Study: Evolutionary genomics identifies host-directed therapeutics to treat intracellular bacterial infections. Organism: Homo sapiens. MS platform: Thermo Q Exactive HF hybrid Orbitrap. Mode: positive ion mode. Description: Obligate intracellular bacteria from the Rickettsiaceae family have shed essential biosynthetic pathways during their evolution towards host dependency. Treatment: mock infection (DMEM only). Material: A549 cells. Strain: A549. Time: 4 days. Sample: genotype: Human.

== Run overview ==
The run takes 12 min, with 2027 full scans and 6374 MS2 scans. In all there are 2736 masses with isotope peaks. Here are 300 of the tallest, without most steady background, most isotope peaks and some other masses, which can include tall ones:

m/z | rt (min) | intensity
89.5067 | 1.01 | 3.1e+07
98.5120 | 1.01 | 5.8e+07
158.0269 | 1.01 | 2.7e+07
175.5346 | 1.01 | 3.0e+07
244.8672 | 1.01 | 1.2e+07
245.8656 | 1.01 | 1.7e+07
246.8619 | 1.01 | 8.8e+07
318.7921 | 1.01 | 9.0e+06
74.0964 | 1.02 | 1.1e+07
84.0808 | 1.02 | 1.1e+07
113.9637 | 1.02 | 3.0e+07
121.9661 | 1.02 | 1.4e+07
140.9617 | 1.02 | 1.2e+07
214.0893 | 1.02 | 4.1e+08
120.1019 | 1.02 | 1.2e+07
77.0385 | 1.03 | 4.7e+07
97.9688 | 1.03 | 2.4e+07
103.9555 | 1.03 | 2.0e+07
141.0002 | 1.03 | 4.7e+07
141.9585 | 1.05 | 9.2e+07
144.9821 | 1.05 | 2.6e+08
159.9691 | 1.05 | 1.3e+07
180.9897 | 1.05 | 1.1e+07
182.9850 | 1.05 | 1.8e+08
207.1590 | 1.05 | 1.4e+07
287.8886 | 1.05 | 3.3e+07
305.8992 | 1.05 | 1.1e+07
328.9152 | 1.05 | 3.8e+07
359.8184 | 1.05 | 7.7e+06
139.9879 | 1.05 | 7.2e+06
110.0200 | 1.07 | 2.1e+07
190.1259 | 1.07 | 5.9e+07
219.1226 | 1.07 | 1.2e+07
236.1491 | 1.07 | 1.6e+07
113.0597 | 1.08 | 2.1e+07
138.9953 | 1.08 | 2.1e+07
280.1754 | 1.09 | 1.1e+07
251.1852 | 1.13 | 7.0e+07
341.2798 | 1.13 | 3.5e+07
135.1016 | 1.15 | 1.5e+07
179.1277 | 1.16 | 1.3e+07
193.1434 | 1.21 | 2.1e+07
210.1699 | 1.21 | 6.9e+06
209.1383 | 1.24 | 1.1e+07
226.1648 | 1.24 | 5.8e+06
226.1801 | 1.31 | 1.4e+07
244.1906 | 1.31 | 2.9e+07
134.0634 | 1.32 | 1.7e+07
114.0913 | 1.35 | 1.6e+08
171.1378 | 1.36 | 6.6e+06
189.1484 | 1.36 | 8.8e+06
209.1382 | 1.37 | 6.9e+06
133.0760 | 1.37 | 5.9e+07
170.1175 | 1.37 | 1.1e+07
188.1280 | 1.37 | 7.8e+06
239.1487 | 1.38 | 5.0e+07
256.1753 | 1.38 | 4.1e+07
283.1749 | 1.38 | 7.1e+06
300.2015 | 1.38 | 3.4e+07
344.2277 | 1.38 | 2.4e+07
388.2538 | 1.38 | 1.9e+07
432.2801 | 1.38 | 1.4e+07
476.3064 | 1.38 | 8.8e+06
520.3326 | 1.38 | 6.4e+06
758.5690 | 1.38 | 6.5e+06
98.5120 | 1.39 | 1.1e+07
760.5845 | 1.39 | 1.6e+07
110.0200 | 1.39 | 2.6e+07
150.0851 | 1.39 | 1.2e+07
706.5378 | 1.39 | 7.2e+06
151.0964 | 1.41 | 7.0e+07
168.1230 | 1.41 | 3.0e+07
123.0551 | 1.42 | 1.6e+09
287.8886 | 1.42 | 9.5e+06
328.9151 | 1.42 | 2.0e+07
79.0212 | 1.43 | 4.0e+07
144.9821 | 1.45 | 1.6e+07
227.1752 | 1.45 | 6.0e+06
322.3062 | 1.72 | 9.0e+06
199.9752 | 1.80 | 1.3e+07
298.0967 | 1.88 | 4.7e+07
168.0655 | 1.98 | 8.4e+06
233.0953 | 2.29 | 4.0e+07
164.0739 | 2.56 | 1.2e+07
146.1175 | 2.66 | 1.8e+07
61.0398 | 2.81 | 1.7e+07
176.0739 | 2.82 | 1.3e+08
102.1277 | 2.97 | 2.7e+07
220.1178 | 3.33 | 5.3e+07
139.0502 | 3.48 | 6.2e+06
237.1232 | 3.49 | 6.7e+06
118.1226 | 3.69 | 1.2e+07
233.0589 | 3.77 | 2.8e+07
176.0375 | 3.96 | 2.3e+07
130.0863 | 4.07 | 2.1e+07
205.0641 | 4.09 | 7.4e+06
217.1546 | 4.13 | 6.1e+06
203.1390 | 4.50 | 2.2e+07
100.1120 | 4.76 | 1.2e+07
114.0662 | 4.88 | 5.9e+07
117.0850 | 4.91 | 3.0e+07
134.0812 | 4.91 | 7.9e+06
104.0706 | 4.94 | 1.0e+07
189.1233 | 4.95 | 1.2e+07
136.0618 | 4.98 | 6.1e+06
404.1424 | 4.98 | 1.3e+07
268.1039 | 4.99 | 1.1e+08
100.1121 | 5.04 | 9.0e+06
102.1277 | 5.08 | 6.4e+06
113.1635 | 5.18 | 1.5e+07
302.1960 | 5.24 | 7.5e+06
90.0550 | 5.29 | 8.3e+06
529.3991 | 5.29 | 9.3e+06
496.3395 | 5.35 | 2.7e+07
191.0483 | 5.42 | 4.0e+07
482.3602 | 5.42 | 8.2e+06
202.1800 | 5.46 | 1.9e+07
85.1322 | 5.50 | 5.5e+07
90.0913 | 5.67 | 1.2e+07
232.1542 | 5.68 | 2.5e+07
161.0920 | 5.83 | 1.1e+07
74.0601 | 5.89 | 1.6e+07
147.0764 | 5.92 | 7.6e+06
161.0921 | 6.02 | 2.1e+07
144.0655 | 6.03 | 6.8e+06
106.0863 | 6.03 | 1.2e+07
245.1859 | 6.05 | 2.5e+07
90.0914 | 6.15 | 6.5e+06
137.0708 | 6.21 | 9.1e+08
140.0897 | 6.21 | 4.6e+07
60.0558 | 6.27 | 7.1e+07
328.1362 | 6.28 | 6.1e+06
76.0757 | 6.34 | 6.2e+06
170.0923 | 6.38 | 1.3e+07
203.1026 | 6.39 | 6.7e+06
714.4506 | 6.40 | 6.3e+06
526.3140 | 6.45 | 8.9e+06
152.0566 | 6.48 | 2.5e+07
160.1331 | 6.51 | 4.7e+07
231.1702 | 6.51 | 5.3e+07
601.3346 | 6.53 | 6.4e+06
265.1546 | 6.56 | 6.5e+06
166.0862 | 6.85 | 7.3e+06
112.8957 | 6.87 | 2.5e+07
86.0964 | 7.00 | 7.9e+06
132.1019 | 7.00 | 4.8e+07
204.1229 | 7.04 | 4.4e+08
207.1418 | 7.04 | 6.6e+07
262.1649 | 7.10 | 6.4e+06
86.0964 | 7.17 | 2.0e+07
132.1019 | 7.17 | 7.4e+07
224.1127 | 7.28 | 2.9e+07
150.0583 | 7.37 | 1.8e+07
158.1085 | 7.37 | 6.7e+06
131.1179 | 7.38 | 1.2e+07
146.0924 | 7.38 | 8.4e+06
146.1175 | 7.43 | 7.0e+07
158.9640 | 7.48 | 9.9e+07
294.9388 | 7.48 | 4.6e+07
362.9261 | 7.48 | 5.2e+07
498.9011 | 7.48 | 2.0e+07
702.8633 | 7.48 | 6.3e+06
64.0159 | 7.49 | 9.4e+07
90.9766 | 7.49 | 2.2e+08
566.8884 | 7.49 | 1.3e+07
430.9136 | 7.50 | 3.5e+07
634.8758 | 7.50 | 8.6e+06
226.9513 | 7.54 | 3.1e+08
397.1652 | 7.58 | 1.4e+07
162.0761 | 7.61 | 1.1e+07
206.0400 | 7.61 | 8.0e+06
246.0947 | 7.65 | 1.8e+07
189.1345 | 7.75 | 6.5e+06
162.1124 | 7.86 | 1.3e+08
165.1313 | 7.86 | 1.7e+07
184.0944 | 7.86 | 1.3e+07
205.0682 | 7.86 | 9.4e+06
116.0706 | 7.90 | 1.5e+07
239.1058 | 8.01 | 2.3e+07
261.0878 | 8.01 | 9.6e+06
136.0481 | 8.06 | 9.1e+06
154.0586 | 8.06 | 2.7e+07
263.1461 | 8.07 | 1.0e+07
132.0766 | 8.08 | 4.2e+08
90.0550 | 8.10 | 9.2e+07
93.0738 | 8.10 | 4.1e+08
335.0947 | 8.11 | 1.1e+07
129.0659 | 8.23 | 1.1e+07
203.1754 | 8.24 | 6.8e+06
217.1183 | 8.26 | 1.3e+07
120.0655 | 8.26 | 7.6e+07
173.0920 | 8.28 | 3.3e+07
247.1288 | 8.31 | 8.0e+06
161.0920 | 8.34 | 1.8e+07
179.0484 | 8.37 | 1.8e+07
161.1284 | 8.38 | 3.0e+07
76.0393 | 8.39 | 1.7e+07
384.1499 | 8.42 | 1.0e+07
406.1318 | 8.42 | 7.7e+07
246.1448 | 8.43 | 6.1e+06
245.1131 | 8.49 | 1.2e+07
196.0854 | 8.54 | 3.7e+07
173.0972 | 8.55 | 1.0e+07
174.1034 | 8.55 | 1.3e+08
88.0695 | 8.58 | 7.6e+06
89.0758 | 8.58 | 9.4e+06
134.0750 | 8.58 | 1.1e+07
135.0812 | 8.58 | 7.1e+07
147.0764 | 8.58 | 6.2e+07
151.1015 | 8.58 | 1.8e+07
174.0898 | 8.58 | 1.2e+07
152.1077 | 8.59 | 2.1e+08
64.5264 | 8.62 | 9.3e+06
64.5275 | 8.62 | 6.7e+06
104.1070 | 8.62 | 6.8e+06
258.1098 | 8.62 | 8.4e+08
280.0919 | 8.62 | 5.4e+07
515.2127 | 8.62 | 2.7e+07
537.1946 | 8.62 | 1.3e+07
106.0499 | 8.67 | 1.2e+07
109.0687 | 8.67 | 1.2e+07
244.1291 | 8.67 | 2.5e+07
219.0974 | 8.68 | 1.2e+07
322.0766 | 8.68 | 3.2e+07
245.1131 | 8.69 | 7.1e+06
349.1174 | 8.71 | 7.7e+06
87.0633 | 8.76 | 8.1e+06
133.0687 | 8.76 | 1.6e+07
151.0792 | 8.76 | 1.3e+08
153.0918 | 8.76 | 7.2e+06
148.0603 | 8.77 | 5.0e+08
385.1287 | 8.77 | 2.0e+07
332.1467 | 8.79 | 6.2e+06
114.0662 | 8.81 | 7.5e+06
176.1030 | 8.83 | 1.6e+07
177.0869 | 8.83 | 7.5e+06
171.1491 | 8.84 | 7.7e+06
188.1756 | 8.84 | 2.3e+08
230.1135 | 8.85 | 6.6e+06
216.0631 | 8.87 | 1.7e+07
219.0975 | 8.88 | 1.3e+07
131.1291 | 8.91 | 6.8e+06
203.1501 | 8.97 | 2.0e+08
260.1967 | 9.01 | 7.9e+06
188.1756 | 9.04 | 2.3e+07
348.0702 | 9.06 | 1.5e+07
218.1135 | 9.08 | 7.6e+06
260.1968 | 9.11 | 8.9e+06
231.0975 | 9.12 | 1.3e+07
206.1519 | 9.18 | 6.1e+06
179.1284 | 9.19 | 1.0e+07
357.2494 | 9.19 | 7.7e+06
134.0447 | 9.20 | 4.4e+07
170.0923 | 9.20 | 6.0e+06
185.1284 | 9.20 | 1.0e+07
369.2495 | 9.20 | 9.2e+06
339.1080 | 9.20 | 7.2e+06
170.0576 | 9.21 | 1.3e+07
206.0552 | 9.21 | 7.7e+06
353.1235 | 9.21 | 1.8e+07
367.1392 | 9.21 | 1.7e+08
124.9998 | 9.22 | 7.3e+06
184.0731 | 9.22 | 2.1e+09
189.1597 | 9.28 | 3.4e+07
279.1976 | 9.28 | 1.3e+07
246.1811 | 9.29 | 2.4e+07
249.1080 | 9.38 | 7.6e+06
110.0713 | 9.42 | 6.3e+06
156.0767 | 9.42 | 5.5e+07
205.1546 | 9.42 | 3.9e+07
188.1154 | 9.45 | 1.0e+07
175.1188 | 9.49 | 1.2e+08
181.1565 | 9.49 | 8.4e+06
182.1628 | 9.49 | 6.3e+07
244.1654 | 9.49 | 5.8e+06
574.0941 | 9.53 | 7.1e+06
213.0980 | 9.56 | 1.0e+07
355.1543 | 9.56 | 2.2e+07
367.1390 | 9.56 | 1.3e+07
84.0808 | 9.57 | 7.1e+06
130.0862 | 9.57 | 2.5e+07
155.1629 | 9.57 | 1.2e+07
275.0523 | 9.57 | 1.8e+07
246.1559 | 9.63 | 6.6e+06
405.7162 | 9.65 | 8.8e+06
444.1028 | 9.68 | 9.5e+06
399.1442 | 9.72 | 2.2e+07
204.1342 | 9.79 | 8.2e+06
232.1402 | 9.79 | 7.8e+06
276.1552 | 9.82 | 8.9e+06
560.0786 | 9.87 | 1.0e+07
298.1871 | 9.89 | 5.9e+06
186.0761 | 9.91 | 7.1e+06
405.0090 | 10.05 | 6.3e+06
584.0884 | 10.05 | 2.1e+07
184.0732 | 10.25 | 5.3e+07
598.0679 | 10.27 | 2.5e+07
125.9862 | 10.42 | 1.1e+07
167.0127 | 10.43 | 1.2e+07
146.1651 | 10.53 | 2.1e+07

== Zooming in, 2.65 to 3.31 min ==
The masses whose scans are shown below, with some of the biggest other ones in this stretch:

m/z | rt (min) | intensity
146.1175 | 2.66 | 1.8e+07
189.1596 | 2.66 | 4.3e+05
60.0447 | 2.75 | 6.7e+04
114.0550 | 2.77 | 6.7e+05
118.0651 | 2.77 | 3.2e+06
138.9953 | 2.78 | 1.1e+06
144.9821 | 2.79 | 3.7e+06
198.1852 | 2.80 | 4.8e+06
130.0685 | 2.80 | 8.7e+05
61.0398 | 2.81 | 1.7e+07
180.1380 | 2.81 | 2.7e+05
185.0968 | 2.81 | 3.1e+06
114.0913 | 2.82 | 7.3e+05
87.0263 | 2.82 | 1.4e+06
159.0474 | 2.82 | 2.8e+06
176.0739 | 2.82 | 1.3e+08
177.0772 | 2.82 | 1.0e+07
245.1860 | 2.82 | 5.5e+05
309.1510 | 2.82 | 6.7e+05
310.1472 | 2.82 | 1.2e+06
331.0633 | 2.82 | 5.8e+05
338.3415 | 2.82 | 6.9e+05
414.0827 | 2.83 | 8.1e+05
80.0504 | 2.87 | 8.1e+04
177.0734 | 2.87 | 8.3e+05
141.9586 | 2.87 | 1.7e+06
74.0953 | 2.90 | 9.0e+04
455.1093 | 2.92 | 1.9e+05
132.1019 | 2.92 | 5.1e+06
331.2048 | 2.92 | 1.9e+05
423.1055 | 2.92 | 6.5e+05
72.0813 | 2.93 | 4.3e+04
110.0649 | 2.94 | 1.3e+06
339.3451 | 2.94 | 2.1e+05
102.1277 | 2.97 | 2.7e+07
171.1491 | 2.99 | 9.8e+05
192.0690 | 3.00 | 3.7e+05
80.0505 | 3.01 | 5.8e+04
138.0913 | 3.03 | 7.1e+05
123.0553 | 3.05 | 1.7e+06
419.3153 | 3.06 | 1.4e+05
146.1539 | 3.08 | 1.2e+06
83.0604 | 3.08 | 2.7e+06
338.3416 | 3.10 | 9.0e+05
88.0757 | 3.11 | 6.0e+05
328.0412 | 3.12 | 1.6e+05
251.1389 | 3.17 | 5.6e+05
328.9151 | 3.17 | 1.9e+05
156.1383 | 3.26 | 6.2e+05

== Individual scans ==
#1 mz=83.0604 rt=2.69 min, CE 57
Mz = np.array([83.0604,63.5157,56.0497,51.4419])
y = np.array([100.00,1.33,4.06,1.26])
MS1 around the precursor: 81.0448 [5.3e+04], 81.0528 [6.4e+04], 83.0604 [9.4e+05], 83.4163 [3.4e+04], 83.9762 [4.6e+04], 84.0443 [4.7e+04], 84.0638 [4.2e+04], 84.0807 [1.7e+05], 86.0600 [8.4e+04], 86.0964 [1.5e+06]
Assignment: C4H7N2+; most likely C4H6N2 as [M+H]+. No structure assigned. A better scan would help confirm this.
Ranked candidates for C4H6N2 [M+H]+:
- 19% Fomepizole, Cc1cn[nH]c1
- 4% 1-Methylimidazole, Cn1ccnc1
- 77% other
Peak assignments:
- 56.0497 C3H6N+ (loss of HCN)
- 83.0604 C4H7N2+ (precursor)

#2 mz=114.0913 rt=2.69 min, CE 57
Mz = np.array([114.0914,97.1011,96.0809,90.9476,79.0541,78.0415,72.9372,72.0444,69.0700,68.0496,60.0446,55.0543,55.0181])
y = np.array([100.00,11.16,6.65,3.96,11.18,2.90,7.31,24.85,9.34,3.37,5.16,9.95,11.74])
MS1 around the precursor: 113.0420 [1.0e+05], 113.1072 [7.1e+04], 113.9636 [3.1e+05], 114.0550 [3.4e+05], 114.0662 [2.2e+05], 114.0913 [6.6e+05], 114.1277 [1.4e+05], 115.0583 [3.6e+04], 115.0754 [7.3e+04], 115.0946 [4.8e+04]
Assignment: Composition C6H12NO+; not identified further.
Ranked candidates for C6H11NO [M+H]+:
- 21% Caprolactam, OC1=NCCCCC1
- 5% oxepan-2-imine, N=C1CCCCCO1
- 3% hex-2-enamide, CCCC=CC(N)=O
- 71% other
Peak assignments:
- 55.0181 C3H3O+ (loss of C3H9N)
- 55.0543 C4H7+ (loss of C2H5NO)
- 60.0446 C2H6NO+ (loss of C4H6)
- 68.0496 C4H6N+ (loss of C2H6O)
- 69.0700 C5H9+ (loss of CH3NO)
- 72.0444 C3H6NO+ (loss of C3H6)
- 79.0541 C6H7+ (loss of H2O + NH3)
- 96.0809 C6H10N+ (loss of H2O)
- 114.0914 C6H12NO+ (precursor)

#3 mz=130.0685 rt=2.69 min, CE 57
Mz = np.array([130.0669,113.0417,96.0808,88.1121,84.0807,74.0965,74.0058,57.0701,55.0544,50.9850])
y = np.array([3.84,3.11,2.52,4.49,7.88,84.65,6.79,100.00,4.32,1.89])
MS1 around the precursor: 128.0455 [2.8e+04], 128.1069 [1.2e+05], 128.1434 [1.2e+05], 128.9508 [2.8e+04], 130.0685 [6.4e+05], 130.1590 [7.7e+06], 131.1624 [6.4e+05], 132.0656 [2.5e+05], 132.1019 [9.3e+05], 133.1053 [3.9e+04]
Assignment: Composition C6H12NS+; not identified further. Possibly formed in the source.
Peak assignments:
- 55.0544 C4H7+ (loss of C2H5NS)
- 57.0701 C4H9+ (loss of C2H3NS)
- 74.0058 C2H4NS+ (loss of C4H8)
- 84.0807 C5H10N+ (loss of CH2S)

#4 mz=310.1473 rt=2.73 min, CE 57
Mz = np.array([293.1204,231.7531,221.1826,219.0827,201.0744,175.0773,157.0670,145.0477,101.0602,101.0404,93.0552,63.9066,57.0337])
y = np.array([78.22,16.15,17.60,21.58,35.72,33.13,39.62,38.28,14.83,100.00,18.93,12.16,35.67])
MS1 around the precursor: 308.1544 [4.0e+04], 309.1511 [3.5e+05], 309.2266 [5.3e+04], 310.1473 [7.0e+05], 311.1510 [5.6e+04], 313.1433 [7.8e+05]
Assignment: Mass differences fit NH3 to 293.1204. Small ions: 57.0337 C3H5O+.

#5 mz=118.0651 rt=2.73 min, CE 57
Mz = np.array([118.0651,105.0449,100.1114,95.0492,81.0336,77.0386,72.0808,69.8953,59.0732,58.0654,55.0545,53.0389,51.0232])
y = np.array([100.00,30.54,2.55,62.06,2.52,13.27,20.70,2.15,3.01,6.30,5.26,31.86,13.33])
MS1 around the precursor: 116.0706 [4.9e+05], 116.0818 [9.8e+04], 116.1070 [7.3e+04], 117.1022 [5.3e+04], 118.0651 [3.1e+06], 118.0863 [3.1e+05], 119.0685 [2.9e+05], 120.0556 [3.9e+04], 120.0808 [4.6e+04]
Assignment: Composition C8H8N+; not identified further.

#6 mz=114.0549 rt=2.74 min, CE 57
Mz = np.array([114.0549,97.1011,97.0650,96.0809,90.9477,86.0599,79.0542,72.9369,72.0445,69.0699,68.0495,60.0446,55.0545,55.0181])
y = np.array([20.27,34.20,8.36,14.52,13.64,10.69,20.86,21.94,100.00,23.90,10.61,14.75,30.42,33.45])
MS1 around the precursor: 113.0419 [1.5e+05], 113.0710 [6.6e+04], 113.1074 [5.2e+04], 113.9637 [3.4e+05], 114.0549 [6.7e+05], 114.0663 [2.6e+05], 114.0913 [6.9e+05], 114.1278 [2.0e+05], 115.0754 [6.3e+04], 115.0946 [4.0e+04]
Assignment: Composition C5H8NO2+; not identified further.
Ranked candidates:
- 6% N-formyl-N-methylprop-2-enamide, C=CC(=O)N(C)C=O as [M+H]+
- 5% N-Acetyl-beta-alanine, CC(=O)NCCC(=O)O as [M+H-H2O]+
- 3% N-ethenyl-N-formylacetamide, C=CN(C=O)C(C)=O as [M+H]+
- 3% Glutarimide, O=C1CCCC(=O)N1 as [M+H]+
- 83% other
Peak assignments:
- 55.0181 C3H3O+ (loss of C2H5NO)
- 55.0545 C4H7+ (loss of CHNO2)
- 60.0446 C2H6NO+ (loss of C3H2O)
- 68.0495 C4H6N+ (loss of CH2O2)
- 72.0445 C3H6NO+ (loss of C2H2O)
- 86.0599 C4H8NO+ (loss of CO)
- 114.0549 C5H8NO2+ (precursor)

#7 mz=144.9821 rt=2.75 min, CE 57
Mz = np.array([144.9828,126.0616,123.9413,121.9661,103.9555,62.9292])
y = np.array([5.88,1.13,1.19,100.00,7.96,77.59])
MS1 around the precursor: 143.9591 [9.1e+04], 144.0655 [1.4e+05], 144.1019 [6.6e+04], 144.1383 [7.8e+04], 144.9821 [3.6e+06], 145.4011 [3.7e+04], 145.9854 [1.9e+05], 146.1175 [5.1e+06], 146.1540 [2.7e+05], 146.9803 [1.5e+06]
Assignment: Reads as inorganic or metal-containing ion.

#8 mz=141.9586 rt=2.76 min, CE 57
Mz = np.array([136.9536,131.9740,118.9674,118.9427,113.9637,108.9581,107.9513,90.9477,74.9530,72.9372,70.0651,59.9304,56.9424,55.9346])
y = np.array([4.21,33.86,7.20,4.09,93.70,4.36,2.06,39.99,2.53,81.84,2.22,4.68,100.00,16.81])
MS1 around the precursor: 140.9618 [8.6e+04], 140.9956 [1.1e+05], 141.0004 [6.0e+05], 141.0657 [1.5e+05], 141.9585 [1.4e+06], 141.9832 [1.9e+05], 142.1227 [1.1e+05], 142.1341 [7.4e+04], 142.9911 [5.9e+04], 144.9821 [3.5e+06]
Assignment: Reads as inorganic or metal-containing ion.

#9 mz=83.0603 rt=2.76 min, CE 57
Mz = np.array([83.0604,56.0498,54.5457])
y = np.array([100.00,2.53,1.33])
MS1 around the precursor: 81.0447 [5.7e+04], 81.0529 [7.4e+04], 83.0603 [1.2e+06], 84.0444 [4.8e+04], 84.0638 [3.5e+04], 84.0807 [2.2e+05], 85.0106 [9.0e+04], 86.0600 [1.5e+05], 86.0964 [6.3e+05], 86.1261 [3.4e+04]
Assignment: C4H7N2+; most likely C4H6N2 as [M+H]+. No structure assigned. A better scan would help confirm this.
Ranked candidates for C4H6N2 [M+H]+:
- 19% Fomepizole, Cc1cn[nH]c1
- 4% 1-Methylimidazole, Cn1ccnc1
- 77% other
Peak assignments:
- 56.0498 C3H6N+ (loss of HCN)
- 83.0604 C4H7N2+ (precursor)

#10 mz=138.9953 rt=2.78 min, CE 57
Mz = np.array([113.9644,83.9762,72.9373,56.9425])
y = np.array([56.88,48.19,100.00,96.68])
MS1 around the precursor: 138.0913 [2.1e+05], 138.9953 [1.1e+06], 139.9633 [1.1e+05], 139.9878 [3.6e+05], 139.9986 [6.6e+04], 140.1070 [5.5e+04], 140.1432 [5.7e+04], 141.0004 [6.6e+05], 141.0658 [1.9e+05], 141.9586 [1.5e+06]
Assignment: Reads as inorganic or metal-containing ion.

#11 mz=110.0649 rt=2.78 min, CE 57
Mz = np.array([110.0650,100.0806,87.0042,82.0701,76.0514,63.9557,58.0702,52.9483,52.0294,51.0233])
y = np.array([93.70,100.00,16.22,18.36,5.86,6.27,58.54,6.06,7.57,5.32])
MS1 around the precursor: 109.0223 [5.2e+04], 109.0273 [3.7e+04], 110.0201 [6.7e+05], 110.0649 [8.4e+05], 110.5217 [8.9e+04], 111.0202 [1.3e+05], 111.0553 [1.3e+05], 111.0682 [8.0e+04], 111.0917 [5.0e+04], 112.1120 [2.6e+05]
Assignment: Mass differences fit CO to 82.0701.

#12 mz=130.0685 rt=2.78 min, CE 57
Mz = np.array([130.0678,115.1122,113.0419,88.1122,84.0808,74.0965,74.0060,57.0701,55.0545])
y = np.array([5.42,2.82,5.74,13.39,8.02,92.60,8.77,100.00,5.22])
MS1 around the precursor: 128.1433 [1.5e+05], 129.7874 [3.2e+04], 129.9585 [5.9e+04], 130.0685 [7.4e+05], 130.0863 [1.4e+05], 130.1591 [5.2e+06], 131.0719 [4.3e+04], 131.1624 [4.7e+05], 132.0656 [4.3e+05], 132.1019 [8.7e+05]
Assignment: Composition C6H12NS+; not identified further. Possibly formed in the source. The spectrum may be mixed.

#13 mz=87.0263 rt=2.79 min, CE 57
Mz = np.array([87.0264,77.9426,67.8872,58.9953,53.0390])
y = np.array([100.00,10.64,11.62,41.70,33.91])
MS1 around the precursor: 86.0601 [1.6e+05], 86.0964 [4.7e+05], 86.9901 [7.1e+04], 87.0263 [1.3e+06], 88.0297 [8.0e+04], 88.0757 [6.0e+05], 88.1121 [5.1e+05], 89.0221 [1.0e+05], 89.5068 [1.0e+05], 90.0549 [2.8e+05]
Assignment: Best ion formula, uncertain: C4H7S+.
Ranked candidates for C4H6S [M+H]+:
- 17% 2,3-Dihydrothiophene, C1=CSCC1
- 3% cyclopropen-1-ylmethanethiol, SCC1=CC1
- 80% other
Peak assignments:
- 53.0390 C4H5+ (loss of H2S)
- 58.9953 C2H3S+ (loss of C2H4)
- 87.0264 C4H7S+ (precursor)

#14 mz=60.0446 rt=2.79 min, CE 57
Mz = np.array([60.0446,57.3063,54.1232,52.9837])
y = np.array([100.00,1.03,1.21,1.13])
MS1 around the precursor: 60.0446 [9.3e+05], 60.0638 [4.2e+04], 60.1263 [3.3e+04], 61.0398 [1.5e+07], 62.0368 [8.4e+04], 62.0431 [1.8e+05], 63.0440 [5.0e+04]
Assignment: Composition C2H6NO+; not identified further. Possibly formed in the source.

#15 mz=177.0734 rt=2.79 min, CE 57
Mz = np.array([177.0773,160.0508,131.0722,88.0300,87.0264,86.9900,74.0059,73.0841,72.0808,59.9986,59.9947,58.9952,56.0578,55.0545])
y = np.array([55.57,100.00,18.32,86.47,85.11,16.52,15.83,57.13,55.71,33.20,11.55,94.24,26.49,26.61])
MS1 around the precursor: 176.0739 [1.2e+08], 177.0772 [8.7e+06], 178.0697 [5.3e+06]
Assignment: Small ions: 72.0808 C4H10N+. The spectrum may be mixed.

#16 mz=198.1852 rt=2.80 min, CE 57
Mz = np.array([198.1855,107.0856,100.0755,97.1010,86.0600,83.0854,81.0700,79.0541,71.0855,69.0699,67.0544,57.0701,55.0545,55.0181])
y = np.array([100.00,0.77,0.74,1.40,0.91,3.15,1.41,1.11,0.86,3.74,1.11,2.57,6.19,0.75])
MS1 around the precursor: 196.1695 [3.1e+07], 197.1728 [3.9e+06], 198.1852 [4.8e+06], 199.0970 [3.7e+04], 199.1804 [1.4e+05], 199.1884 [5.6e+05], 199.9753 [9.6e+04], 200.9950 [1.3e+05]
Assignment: Composition C12H24NO+; not identified further.
Ranked candidates:
- 46% Azacyclotridecan-2-one, O=C1CCCCCCCCCCCN1 as [M+H]+
- 3% 5-aminododecanoic acid, CCCCCCCC(N)CCCC(=O)O as [M+H-H2O]+
- 51% other
Peak assignments:
- 55.0181 C3H3O+
- 55.0545 C4H7+
- 57.0701 C4H9+
- 67.0544 C5H7+
- 69.0699 C5H9+
- 71.0855 C5H11+
- 79.0541 C6H7+
- 81.0700 C6H9+
- 83.0854 C6H11+
- 86.0600 C4H8NO+
- 97.1010 C7H13+
- 100.0755 C5H10NO+ (loss of C7H14)
- 107.0856 C8H11+
- 198.1855 C12H24NO+ (precursor)

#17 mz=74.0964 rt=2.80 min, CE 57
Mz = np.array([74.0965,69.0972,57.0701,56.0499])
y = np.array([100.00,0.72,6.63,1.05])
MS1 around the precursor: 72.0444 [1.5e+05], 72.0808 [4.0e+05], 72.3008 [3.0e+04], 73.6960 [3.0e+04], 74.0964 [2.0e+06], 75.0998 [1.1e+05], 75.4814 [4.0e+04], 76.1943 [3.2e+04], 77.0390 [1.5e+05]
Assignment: Composition C4H12N+; not identified further. Likely class: Organonitrogen compounds.
Peak assignments:
- 57.0701 C4H9+ (loss of NH3)
- 74.0965 C4H12N+ (precursor)

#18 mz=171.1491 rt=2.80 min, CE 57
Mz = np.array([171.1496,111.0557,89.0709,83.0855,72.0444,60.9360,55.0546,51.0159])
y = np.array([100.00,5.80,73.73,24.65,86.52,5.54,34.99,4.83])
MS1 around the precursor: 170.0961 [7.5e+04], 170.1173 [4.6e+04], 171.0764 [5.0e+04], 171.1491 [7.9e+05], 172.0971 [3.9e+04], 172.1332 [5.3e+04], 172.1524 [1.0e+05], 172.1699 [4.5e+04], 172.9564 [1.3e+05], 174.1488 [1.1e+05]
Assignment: C9H19N2O+; most likely C9H18N2O as [M+H]+. No structure assigned.
Ranked candidates for C9H18N2O [M+H]+:
- 28% 3-Cyclohexyl-1,1-dimethylurea, CN(C)C(=O)NC1CCCCC1
- 72% other
Peak assignments:
- 55.0546 C4H7+
- 72.0444 C3H6NO+ (loss of C6H13N)
- 83.0855 C6H11+ (loss of C3H8N2O)
- 89.0709 C3H9N2O+ (loss of C6H10)
- 171.1496 C9H19N2O+ (precursor)

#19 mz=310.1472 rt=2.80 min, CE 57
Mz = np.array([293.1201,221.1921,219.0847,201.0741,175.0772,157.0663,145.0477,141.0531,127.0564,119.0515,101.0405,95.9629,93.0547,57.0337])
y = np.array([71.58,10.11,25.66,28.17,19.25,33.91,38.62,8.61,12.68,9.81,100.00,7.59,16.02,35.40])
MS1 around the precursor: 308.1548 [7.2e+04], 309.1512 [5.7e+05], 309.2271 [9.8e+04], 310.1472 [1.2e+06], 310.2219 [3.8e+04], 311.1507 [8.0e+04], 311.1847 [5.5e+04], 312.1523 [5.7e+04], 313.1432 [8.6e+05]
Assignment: Mass differences fit NH3 to 293.1201, C3H9NO2 to 219.0847. Small ions: 93.0547 C3H9O3+, 57.0337 C3H5O+.

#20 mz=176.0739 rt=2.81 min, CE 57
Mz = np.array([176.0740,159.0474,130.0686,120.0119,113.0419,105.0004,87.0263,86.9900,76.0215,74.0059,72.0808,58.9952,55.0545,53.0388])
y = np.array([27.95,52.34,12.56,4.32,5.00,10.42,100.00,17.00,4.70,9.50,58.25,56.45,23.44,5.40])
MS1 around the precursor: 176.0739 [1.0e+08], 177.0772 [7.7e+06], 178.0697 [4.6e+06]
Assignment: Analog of S-allyl-L-cysteine (C=CCSCC(N)C(=O)O); mass difference +14.0157, +CH2. That gives C7H13NO2S ([M+H]+). Likely change: one more CH2 (methylated form or homolog). Treat the relationship as a lead only.
Peak assignments:
- 55.0545 C4H7+
- 58.9952 C2H3S+
- 74.0059 C2H4NS+
- 86.9900 C3H3OS+ (loss of C4H11NO)
- 87.0263 C4H7S+ (loss of C3H7NO2)
- 113.0419 C6H9S+ (loss of CH5NO2)
- 120.0119 C3H6NO2S+ (loss of C4H8)
- 130.0686 C6H12NS+ (loss of CH2O2)
- 159.0474 C7H11O2S+ (loss of NH3)
- 176.0740 C7H14NO2S+ (precursor)

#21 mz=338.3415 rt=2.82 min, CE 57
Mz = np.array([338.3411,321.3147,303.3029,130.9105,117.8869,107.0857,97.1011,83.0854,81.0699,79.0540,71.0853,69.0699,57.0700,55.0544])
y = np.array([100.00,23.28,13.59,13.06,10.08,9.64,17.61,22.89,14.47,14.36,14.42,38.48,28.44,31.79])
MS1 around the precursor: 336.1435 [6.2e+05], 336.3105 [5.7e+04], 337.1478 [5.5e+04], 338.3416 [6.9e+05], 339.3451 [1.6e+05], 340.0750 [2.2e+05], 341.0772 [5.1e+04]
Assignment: Composition C22H44NO+; not identified further.
Peak assignments:
- 55.0544 C4H7+
- 57.0700 C4H9+
- 69.0699 C5H9+
- 71.0853 C5H11+
- 79.0540 C6H7+
- 81.0699 C6H9+
- 83.0854 C6H11+
- 97.1011 C7H13+
- 107.0857 C8H11+
- 321.3147 C22H41O+ (loss of NH3)
- 338.3411 C22H44NO+ (precursor)

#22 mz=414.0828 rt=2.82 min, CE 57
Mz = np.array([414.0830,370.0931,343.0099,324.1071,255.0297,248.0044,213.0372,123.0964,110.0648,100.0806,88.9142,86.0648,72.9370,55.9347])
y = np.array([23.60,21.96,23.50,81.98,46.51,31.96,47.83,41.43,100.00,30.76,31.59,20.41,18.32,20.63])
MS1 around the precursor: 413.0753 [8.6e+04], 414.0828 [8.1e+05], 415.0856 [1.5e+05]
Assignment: Mass differences fit CO2 to 370.0931.

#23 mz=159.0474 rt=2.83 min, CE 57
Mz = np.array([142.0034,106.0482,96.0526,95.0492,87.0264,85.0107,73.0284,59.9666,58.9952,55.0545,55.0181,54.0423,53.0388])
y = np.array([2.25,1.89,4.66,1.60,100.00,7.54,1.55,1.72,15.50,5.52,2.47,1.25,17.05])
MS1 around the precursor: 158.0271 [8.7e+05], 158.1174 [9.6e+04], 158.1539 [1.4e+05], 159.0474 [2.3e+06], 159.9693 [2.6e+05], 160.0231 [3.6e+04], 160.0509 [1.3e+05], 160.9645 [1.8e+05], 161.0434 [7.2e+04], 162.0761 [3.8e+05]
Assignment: Comes out with scan 20, and the two masses fit one molecule, C7H13NO2S, as [M+H]+ there and [M+H-NH3]+ here. The ion is then C7H11O2S+.
Peak assignments:
- 53.0388 C4H5+
- 55.0545 C4H7+
- 58.9952 C2H3S+
- 85.0107 C4H5S+ (loss of C3H6O2)
- 87.0264 C4H7S+ (loss of C3H4O2)

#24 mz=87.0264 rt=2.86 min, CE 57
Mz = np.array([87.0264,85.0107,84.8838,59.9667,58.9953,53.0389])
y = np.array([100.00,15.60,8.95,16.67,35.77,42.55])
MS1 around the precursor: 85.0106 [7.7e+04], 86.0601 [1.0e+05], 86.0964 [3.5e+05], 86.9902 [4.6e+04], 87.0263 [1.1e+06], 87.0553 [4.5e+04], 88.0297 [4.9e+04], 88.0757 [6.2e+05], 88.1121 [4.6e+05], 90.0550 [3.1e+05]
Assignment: Comes out with scan 20, which has this ion among its fragments, so it may be a piece broken off in the ion source. Going by this scan only: Composition C4H7S+; not identified further.
Peak assignments:
- 53.0389 C4H5+ (loss of H2S)
- 58.9953 C2H3S+ (loss of C2H4)
- 87.0264 C4H7S+ (precursor)

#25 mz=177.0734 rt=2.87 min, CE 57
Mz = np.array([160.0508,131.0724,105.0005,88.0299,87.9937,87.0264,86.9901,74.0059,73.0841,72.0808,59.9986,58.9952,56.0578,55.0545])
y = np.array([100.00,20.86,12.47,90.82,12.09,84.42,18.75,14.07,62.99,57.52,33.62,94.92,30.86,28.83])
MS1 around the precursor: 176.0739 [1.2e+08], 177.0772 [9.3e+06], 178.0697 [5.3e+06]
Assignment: Small ions: 72.0808 C4H10N+. The spectrum may be mixed.

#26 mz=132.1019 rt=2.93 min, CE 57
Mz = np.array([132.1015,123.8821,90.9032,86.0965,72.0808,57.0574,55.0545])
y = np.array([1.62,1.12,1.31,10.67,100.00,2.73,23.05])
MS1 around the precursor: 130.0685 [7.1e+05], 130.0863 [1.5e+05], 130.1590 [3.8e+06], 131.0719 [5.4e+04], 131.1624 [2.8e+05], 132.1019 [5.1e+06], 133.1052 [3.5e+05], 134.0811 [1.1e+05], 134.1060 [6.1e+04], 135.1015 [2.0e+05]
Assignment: C6H14NO2+; most likely C6H13NO2 as [M+H]+. No structure assigned. Likely class: Carboxylic acids and derivatives.
Ranked candidates for C6H13NO2 [M+H]+:
- 46% Valine methyl ester, COC(=O)C(N)C(C)C
- 4% beta-Homovaline, CC(C)C(N)CC(=O)O
- 50% other
Peak assignments:
- 55.0545 C4H7+ (loss of C2H7NO2)
- 72.0808 C4H10N+ (loss of C2H4O2)
- 86.0965 C5H12N+ (loss of CH2O2)
- 132.1015 C6H14NO2+ (precursor)

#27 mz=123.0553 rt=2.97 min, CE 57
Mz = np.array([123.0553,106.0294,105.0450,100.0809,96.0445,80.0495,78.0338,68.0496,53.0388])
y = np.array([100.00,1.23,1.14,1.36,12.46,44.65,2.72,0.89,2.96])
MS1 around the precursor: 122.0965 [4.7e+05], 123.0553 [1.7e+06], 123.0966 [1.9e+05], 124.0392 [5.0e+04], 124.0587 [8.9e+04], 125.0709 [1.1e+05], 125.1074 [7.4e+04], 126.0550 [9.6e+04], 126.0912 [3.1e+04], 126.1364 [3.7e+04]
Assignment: Nicotinamide, C6H6N2O, [M+H]+, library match (level 2). SMILES NC(=O)c1cccnc1 Ambiguous: Isonicotinamide (NC(=O)c1ccncc1) fits too. Class: Pyridines and derivatives.
Peak assignments:
- 53.0388 C4H5+ (loss of C2H2N2O)
- 68.0496 C4H6N+ (loss of C2HNO)
- 78.0338 C5H4N+ (loss of CH3NO)
- 80.0495 C5H6N+ (loss of HNCO)
- 96.0445 C5H6NO+ (loss of HCN)
- 105.0450 C6H5N2+ (loss of H2O)
- 106.0294 C6H4NO+ (loss of NH3)
- 123.0553 C6H7N2O+ (precursor)

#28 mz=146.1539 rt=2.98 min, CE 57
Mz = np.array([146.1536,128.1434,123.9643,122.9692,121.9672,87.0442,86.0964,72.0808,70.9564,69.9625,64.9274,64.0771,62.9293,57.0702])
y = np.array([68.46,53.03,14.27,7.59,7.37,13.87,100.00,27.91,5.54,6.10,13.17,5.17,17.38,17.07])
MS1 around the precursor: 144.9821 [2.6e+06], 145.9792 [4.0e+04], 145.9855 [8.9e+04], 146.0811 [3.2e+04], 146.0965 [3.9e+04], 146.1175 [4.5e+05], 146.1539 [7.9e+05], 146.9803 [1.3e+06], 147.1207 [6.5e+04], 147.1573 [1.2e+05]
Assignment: C8H20NO+; most likely C8H19NO as [M+H]+. No structure assigned. Likely class: Organonitrogen compounds.
Ranked candidates for C8H19NO [M+H]+:
- 7% N,N-dibutylhydroxylamine, CCCCN(O)CCCC
- 5% 4-(butylamino)butan-2-ol, CCCCNCCC(C)O
- 88% other
Peak assignments:
- 57.0702 C4H9+ (loss of C4H11NO)
- 72.0808 C4H10N+ (loss of C4H10O)
- 86.0964 C5H12N+ (loss of C3H8O)
- 128.1434 C8H18N+ (loss of H2O)
- 146.1536 C8H20NO+ (precursor)

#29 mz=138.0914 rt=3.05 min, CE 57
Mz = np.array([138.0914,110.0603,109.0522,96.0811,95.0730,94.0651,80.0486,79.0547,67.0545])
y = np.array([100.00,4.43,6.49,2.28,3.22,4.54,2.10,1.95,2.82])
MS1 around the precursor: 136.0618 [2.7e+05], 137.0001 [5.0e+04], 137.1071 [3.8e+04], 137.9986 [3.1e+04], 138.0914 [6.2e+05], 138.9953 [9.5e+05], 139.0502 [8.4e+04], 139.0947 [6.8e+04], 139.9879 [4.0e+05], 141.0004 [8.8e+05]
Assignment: Composition C8H12NO+; not identified further. A better scan would help confirm this.
Ranked candidates for C8H11NO [M+H]+:
- 12% 2-Ethyl-3-hydroxy-6-methylpyridine, CCc1nc(C)ccc1O
- 88% other
Peak assignments:
- 67.0545 C5H7+ (loss of C3H5NO)
- 79.0547 C6H7+ (loss of C2H5NO)
- 80.0486 C5H6N+ (loss of C3H6O)
- 94.0651 C6H8N+ (loss of C2H4O)
- 96.0811 C6H10N+ (loss of C2H2O)
- 109.0522 C6H7NO+•
- 110.0603 C6H8NO+ (loss of C2H4)
- 138.0914 C8H12NO+ (precursor)

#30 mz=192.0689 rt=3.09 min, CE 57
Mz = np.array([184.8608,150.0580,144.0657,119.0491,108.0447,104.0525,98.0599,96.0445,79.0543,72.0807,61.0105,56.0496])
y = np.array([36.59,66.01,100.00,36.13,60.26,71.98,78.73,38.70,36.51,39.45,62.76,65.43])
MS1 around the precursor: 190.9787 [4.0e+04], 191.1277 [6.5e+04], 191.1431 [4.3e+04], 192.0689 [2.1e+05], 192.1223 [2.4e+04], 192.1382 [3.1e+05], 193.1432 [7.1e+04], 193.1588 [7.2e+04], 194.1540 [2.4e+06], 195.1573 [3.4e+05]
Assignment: Formula C7H13NO3S, ion [M+H]+. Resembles N-acetyl-dl-methionine (CSCCC(NC(C)=O)C(=O)O) but not peak for peak; possibly an isomer. The spectrum does not separate it from CCCC(=O)NC(CS)C(=O)O. Belongs to Organic acids and derivatives / Carboxylic acids and derivatives.
Peak assignments:
- 56.0496 C3H6N+
- 61.0105 C2H5S+
- 98.0599 C5H8NO+ (loss of C2H6O2S)
- 104.0525 C4H10NS+ (loss of C3H4O3)
- 144.0657 C6H10NO3+ (loss of CH4S)
- 150.0580 C5H12NO2S+ (loss of C2H2O)

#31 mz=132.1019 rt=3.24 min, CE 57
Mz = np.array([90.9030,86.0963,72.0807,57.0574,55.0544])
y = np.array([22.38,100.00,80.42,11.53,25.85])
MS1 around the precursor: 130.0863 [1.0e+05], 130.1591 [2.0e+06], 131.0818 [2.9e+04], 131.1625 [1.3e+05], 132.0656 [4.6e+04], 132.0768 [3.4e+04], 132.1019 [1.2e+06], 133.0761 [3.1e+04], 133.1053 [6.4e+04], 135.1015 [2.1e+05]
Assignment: Composition C6H14NO2+; not identified further. Likely class: Carboxylic acids and derivatives.
Peak assignments:
- 55.0544 C4H7+ (loss of C2H7NO2)
- 72.0807 C4H10N+ (loss of C2H4O2)
- 86.0963 C5H12N+ (loss of CH2O2)

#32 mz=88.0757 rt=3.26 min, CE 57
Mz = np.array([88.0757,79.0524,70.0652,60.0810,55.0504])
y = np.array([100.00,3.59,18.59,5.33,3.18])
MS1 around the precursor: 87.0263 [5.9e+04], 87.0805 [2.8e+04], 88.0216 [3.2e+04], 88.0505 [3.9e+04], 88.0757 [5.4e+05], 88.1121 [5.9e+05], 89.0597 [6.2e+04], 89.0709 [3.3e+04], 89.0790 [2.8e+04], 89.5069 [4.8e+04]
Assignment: C4H10NO+; most likely C4H9NO as [M+H]+. No structure assigned.
Ranked candidates for C4H9NO [M+H]+:
- 8% 2-(1-Aziridinyl)ethanol, OCCN1CC1
- 3% butanal oxime, CCCC=NO
- 89% other
Peak assignments:
- 60.0810 C3H10N+ (loss of CO)
- 70.0652 C4H8N+ (loss of H2O)
- 88.0757 C4H10NO+ (precursor)

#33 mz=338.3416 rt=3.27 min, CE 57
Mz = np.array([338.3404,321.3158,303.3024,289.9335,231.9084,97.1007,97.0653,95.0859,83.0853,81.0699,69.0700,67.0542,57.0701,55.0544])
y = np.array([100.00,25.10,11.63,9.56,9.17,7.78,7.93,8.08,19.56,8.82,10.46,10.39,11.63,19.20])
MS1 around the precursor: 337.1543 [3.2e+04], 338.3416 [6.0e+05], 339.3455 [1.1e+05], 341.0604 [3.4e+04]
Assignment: Composition C22H44NO+; not identified further.
Peak assignments:
- 55.0544 C4H7+
- 57.0701 C4H9+
- 67.0542 C5H7+
- 69.0700 C5H9+
- 81.0699 C6H9+
- 83.0853 C6H11+
- 95.0859 C7H11+
- 97.0653 C6H9O+
- 97.1007 C7H13+
- 321.3158 C22H41O+ (loss of NH3)
- 338.3404 C22H44NO+ (precursor)

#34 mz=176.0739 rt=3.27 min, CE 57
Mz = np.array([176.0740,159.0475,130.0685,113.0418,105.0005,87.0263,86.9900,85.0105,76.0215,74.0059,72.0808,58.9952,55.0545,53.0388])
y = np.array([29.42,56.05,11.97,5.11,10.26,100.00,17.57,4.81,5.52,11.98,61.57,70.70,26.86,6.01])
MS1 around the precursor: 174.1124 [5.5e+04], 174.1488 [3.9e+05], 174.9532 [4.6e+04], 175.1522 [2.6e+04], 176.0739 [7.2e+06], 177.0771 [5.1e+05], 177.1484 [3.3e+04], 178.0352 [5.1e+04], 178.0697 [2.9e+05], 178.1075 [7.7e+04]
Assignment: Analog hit: S-allyl-L-cysteine | C=CCSCC(N)C(=O)O | [M+H]+ | delta +14.0157 | +CH2. Likely C7H13NO2S, observed as [M+H]+. The link is tentative.
Peak assignments:
- 55.0545 C4H7+
- 58.9952 C2H3S+
- 74.0059 C2H4NS+
- 86.9900 C3H3OS+ (loss of C4H11NO)
- 87.0263 C4H7S+ (loss of C3H7NO2)
- 113.0418 C6H9S+ (loss of CH5NO2)
- 130.0685 C6H12NS+ (loss of CH2O2)
- 159.0475 C7H11O2S+ (loss of NH3)
- 176.0740 C7H14NO2S+ (precursor)

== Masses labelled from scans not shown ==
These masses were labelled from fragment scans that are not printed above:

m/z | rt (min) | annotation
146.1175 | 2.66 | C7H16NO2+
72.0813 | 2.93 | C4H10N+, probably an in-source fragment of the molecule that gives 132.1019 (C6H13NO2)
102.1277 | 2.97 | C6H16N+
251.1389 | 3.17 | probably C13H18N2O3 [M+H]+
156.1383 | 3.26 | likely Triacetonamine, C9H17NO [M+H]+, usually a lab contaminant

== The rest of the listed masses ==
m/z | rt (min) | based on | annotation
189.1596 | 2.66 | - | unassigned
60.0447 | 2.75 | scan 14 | probably C2H6NO+
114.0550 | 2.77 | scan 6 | C5H8NO2+
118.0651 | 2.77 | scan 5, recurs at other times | probably C8H8N+ (perhaps background, or a peak's tail)
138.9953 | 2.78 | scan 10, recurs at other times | probably an inorganic or metal-containing ion (perhaps background, or a peak's tail)
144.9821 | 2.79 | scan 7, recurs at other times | probably an inorganic or metal-containing ion (perhaps background, or a peak's tail)
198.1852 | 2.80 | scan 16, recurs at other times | C12H24NO+ (perhaps background, or a peak's tail)
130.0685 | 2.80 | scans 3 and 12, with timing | C6H12NS+, probably an in-source fragment of the molecule that gives 176.0739 (C7H13NO2S)
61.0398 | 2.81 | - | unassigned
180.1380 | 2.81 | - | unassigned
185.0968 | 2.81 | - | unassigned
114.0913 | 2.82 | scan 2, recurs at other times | C6H12NO+ (perhaps background, or a peak's tail)
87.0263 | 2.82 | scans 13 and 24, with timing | C4H7S+, probably an in-source fragment of the molecule that gives 176.0739 (C7H13NO2S)
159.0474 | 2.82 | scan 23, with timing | probably [M+H-NH3]+ of the molecule that gives 176.0739 (C7H13NO2S)
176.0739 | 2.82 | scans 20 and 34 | probably C7H13NO2S [M+H]+
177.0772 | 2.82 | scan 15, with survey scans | probably an isotope peak of 176.0739
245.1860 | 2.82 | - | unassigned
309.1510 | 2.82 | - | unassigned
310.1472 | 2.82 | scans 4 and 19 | unassigned
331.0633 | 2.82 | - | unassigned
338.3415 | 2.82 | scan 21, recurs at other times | C22H44NO+ (perhaps background, or a peak's tail)
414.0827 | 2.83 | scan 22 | unassigned
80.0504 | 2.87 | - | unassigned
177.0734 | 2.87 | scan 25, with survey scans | probably an isotope peak of 176.0739
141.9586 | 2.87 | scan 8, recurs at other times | probably an inorganic or metal-containing ion (perhaps background, or a peak's tail)
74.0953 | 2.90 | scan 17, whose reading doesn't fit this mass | unassigned
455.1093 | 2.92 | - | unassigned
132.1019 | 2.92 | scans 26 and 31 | probably C6H13NO2 [M+H]+
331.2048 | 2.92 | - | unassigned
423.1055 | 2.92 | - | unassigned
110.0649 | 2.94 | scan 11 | unassigned
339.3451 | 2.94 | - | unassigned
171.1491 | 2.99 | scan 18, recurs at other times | probably C9H18N2O [M+H]+ (perhaps background, or a peak's tail)
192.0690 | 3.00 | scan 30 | tentatively N-acetyl-dl-methionine or an isomer, C7H13NO3S [M+H]+
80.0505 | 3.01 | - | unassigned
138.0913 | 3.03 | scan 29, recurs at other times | probably C8H12NO+ (perhaps background, or a peak's tail)
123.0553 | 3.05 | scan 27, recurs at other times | putatively Nicotinamide or an isomer, C6H6N2O [M+H]+ (perhaps background, or a peak's tail)
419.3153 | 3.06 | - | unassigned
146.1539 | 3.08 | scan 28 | probably C8H19NO [M+H]+
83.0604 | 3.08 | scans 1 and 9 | probably C4H6N2 [M+H]+
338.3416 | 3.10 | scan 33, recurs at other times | C22H44NO+ (perhaps background, or a peak's tail)
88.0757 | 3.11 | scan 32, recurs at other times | probably C4H9NO [M+H]+ (perhaps background, or a peak's tail)
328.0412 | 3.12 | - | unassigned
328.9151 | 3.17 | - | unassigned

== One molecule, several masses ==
- At 2.82 min, 4 masses probably come from one molecule, C7H13NO2S: 176.0739 [M+H]+, 159.0474 [M+H-NH3]+, 87.0263 fragment and 130.0685 fragment.
- At 2.92 min, 2 masses probably come from one molecule, C6H13NO2: 132.1019 [M+H]+ and 72.0813 fragment.